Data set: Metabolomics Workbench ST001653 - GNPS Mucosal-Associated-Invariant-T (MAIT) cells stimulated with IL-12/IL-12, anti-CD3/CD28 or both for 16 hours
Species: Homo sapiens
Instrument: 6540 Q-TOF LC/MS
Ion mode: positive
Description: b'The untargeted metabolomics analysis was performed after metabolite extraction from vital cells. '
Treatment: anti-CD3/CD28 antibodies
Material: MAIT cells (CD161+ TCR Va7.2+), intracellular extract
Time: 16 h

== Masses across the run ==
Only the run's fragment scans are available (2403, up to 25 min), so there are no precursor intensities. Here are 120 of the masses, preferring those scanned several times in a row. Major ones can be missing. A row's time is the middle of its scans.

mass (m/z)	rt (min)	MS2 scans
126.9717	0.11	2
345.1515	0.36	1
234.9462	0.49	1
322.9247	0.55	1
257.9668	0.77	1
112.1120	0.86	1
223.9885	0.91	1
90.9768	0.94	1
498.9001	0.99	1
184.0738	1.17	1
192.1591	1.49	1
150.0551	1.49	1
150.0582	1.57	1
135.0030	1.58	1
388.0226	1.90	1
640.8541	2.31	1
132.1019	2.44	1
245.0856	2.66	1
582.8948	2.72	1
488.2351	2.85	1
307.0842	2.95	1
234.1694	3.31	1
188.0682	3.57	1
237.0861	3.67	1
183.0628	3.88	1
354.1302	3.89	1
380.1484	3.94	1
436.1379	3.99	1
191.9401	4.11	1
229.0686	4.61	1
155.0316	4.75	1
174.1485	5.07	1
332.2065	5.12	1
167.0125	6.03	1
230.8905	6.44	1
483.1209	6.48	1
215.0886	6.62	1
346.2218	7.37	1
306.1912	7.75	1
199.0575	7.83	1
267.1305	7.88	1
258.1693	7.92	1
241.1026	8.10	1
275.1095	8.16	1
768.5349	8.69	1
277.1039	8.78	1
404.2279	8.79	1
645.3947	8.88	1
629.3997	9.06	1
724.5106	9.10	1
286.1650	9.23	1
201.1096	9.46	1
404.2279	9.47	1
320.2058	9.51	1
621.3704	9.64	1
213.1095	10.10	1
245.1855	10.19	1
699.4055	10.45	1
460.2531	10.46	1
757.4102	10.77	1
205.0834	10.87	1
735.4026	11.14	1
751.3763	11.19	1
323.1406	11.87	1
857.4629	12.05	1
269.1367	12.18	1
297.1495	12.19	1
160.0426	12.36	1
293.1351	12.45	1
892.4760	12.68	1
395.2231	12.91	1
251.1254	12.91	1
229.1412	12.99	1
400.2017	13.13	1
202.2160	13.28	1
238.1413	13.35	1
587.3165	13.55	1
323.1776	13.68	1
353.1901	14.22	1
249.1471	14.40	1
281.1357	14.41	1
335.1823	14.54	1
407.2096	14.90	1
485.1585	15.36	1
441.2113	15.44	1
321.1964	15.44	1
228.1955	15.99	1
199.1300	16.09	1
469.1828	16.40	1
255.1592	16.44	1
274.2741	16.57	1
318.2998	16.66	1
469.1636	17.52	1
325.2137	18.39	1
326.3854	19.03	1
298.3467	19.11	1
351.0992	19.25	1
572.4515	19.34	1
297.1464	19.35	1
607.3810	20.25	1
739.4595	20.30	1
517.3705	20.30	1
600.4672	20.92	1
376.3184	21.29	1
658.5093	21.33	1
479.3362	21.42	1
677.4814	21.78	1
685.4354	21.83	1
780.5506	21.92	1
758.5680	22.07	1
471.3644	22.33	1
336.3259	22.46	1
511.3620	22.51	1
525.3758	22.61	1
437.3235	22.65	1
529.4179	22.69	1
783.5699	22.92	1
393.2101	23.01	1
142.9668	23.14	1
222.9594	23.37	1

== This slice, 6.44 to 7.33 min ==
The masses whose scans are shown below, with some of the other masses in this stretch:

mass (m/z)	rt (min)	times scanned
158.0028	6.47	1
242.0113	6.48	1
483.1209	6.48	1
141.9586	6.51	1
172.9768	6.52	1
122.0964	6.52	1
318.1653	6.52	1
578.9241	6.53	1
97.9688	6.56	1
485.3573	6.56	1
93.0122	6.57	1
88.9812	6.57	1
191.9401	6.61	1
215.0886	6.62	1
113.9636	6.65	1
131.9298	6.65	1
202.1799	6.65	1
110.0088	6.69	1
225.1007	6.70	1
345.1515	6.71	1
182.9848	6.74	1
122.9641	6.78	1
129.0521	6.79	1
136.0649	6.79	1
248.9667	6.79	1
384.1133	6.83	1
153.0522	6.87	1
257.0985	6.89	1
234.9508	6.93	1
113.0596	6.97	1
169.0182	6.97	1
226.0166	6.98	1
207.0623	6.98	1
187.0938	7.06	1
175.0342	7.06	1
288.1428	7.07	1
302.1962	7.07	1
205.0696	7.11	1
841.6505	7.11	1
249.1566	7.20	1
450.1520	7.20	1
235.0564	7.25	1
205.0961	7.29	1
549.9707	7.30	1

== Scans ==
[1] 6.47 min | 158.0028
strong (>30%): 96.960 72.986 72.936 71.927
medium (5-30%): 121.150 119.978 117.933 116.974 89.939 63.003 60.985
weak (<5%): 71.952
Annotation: Likely inorganic or metal-containing ion.

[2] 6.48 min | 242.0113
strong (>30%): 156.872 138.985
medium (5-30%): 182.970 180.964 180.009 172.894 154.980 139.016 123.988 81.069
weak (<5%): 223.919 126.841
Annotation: Likely inorganic or metal-containing ion.

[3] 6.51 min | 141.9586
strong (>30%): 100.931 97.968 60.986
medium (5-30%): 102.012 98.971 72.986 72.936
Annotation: Likely inorganic or metal-containing ion.

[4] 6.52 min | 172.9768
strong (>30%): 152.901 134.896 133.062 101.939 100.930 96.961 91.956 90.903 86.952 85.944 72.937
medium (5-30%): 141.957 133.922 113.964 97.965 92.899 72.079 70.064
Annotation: Likely inorganic or metal-containing ion.

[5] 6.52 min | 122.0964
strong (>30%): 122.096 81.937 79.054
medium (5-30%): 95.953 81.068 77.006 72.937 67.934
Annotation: Ion formula probably C8H12N+. Some main peaks are unassigned, so the spectrum may be mixed.

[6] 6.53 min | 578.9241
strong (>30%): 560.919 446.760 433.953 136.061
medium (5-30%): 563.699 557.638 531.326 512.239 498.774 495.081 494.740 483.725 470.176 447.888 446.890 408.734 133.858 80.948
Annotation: Likely inorganic or metal-containing ion.

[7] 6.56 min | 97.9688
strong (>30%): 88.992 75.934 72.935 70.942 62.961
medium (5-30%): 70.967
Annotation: Likely inorganic or metal-containing ion.

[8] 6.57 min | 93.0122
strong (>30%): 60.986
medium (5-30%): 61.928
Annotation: Likely inorganic or metal-containing ion.

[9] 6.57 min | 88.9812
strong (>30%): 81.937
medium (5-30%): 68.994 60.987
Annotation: Likely inorganic or metal-containing ion.

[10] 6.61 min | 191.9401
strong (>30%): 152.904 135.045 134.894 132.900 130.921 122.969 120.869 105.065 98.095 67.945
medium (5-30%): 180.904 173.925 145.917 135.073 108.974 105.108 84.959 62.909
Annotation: Likely inorganic or metal-containing ion.

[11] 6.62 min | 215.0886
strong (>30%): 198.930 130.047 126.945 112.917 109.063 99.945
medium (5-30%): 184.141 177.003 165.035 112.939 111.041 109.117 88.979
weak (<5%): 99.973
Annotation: Ion formula probably C14H15S+. This scan alone may not settle the call. Some main peaks are unassigned, so the spectrum may be mixed.

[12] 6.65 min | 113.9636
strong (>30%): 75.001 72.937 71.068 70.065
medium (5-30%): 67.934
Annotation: Likely inorganic or metal-containing ion. This scan alone may not settle the call.

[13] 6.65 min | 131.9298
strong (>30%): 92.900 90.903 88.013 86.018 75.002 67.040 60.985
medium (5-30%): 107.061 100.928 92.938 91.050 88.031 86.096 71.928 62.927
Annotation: Likely inorganic or metal-containing ion.

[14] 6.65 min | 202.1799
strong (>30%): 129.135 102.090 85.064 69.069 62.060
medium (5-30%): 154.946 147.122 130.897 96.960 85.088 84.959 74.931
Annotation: The ion is C11H24NO2+.

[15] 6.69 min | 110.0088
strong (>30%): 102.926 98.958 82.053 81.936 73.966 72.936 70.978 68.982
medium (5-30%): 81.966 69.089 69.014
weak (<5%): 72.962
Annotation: Likely inorganic or metal-containing ion.

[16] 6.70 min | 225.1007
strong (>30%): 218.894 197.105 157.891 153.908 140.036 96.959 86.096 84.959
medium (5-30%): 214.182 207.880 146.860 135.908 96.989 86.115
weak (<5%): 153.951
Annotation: Mass differences fit CO to 197.105. By mass alone: 86.096 C5H12N+. Commonly read as 86.096 (leucine or isoleucine immonium), though other structures fit. No formula scored well. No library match.

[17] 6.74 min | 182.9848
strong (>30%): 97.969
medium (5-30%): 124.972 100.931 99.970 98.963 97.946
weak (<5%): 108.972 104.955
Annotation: Likely inorganic or metal-containing ion.

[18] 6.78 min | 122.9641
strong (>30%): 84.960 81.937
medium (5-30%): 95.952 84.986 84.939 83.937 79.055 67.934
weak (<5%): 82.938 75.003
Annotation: Likely inorganic or metal-containing ion.

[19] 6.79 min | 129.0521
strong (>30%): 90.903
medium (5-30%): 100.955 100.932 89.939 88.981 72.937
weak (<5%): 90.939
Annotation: Likely inorganic or metal-containing ion. This scan alone may not settle the call.

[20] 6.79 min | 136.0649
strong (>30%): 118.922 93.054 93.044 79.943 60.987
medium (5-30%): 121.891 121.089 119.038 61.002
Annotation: No formula scored well. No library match.

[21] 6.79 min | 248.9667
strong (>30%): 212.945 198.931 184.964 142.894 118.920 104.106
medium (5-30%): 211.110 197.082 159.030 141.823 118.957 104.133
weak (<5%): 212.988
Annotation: Likely inorganic or metal-containing ion.

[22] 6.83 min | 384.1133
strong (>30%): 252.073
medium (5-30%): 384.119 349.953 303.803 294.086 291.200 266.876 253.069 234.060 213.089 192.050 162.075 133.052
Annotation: [M+H]+ of C14H17N5O8; best candidate, uncertain: S-N6-succinyladenosine, O=C(O)CC(Nc1ncnc2c1ncn2C1OC(CO)C(O)C1O)C(=O)O.
Assigned peaks:
- 384.119: C14H18N5O8+ (precursor)
- 252.073: C9H10N5O4+
- 213.089: C12H11N3O+•
- 192.050: C6H10NO6+
- 133.052: C8H7NO+•
Candidates for C14H17N5O8 [M+H]+, with the chance of each:
- S-N6-succinyladenosine, O=C(O)CC(Nc1ncnc2c1ncn2C1OC(CO)C(O)C1O)C(=O)O 0.70
- something else 0.30

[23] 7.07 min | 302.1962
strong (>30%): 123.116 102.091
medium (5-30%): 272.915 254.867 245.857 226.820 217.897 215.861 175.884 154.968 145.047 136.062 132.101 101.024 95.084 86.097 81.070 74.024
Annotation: The ion is C15H28NO5+.
Assigned peaks:
- 123.116: C9H15+
- 102.091: C5H12NO+
- 101.024: C4H5O3+
- 86.097: C5H12N+
- 81.070: C6H9+
- 74.024: C2H4NO2+

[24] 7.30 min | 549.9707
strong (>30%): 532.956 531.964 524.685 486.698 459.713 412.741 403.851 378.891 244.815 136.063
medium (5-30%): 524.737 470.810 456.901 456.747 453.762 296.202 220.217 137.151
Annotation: Likely inorganic or metal-containing ion.

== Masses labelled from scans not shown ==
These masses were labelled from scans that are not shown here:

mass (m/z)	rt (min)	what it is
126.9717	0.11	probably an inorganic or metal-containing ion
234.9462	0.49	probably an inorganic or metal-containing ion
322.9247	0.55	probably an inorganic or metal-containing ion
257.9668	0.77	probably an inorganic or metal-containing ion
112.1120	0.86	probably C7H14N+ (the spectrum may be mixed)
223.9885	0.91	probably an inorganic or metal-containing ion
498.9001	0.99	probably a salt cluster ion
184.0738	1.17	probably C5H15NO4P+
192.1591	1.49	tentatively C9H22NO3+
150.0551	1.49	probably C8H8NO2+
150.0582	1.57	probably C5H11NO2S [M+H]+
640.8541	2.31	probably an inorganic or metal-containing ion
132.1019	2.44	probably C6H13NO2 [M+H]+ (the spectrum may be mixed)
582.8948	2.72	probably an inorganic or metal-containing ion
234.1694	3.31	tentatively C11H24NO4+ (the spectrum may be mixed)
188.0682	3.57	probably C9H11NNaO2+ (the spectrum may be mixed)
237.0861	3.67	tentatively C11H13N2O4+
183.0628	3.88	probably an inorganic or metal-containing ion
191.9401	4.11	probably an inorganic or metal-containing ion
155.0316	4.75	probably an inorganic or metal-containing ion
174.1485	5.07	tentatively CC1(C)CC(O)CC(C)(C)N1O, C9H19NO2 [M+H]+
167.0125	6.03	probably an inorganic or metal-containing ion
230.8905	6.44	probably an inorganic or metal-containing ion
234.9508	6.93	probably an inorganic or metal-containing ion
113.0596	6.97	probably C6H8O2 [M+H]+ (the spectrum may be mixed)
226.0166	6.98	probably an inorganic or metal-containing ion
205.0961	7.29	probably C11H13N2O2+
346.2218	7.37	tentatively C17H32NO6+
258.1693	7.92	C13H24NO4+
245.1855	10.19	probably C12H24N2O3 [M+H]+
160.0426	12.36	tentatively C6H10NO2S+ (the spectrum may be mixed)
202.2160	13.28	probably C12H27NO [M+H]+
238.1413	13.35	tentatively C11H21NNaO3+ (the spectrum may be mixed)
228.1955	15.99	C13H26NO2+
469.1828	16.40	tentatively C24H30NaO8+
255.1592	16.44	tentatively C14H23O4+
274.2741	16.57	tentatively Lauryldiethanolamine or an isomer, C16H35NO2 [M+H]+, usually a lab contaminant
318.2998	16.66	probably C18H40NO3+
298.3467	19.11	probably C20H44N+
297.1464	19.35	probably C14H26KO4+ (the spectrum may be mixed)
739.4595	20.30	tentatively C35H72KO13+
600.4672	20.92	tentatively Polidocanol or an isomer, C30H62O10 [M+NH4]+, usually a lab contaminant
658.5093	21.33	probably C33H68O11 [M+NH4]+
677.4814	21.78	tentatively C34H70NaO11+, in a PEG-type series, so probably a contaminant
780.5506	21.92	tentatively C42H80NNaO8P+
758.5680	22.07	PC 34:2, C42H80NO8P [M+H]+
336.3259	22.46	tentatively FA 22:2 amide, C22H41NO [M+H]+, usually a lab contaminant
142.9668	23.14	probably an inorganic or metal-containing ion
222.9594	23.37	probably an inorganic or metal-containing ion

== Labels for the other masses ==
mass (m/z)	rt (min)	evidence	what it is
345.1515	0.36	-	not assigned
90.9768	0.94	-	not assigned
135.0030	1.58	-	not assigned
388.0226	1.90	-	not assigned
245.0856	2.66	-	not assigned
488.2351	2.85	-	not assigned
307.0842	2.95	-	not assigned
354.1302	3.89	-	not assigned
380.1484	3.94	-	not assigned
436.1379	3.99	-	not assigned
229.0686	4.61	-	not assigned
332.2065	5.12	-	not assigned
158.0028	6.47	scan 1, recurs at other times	probably an inorganic or metal-containing ion (perhaps background, or a peak's tail)
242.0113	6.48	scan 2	probably an inorganic or metal-containing ion
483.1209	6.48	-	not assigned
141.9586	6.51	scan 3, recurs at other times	probably an inorganic or metal-containing ion (perhaps background, or a peak's tail)
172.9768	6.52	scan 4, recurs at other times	probably an inorganic or metal-containing ion (perhaps background, or a peak's tail)
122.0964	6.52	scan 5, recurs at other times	tentatively C8H12N+ (the spectrum may be mixed) (perhaps background, or a peak's tail)
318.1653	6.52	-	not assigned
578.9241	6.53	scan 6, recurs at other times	probably an inorganic or metal-containing ion (perhaps background, or a peak's tail)
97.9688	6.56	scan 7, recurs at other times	probably an inorganic or metal-containing ion (perhaps background, or a peak's tail)
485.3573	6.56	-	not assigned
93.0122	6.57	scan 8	probably an inorganic or metal-containing ion
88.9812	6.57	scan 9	probably an inorganic or metal-containing ion
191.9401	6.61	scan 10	probably an inorganic or metal-containing ion
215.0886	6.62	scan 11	tentatively C14H15S+ (the spectrum may be mixed)
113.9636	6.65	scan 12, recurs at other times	probably an inorganic or metal-containing ion (perhaps background, or a peak's tail)
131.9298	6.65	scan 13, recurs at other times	probably an inorganic or metal-containing ion (perhaps background, or a peak's tail)
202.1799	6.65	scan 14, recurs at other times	probably C11H24NO2+ (perhaps background, or a peak's tail)
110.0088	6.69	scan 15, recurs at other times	probably an inorganic or metal-containing ion (perhaps background, or a peak's tail)
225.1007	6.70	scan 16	not assigned
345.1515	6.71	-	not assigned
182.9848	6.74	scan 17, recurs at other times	probably an inorganic or metal-containing ion (perhaps background, or a peak's tail)
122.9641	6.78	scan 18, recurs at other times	probably an inorganic or metal-containing ion (perhaps background, or a peak's tail)
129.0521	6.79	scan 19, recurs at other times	probably an inorganic or metal-containing ion (perhaps background, or a peak's tail)
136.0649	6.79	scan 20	not assigned
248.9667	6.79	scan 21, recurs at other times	probably an inorganic or metal-containing ion (perhaps background, or a peak's tail)
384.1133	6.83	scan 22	tentatively S-N6-succinyladenosine, C14H17N5O8 [M+H]+
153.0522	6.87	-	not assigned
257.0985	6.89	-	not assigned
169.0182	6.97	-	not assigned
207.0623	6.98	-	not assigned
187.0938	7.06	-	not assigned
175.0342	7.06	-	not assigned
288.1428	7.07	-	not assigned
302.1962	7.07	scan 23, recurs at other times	C15H28NO5+ (perhaps background, or a peak's tail)
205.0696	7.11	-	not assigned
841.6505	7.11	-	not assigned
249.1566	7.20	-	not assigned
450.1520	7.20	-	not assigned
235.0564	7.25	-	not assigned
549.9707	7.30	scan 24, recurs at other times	probably an inorganic or metal-containing ion (perhaps background, or a peak's tail)
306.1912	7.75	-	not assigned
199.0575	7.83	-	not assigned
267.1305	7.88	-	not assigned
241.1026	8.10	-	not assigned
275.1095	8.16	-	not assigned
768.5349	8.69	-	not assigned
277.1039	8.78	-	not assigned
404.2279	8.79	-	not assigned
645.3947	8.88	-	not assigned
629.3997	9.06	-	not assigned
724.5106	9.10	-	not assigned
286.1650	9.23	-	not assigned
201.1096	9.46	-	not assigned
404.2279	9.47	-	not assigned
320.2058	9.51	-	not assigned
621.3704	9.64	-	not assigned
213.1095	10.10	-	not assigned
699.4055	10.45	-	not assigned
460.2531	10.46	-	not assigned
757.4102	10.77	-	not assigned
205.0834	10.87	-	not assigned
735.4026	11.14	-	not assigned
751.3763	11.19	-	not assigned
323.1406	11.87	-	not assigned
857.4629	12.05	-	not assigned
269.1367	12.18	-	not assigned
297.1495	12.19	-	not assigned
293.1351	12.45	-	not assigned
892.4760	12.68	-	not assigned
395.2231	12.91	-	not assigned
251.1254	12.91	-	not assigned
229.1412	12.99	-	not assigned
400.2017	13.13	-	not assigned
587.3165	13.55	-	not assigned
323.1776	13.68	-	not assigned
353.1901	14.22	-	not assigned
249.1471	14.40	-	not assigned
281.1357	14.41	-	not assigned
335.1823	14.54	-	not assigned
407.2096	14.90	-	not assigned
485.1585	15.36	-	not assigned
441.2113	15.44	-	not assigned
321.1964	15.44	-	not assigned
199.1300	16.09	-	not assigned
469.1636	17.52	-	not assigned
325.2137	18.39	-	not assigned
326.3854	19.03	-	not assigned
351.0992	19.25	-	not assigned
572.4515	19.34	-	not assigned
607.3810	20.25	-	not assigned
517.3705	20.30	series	probably a PEG-type polymer or detergent, in a series 44.026 Da apart in neutral mass
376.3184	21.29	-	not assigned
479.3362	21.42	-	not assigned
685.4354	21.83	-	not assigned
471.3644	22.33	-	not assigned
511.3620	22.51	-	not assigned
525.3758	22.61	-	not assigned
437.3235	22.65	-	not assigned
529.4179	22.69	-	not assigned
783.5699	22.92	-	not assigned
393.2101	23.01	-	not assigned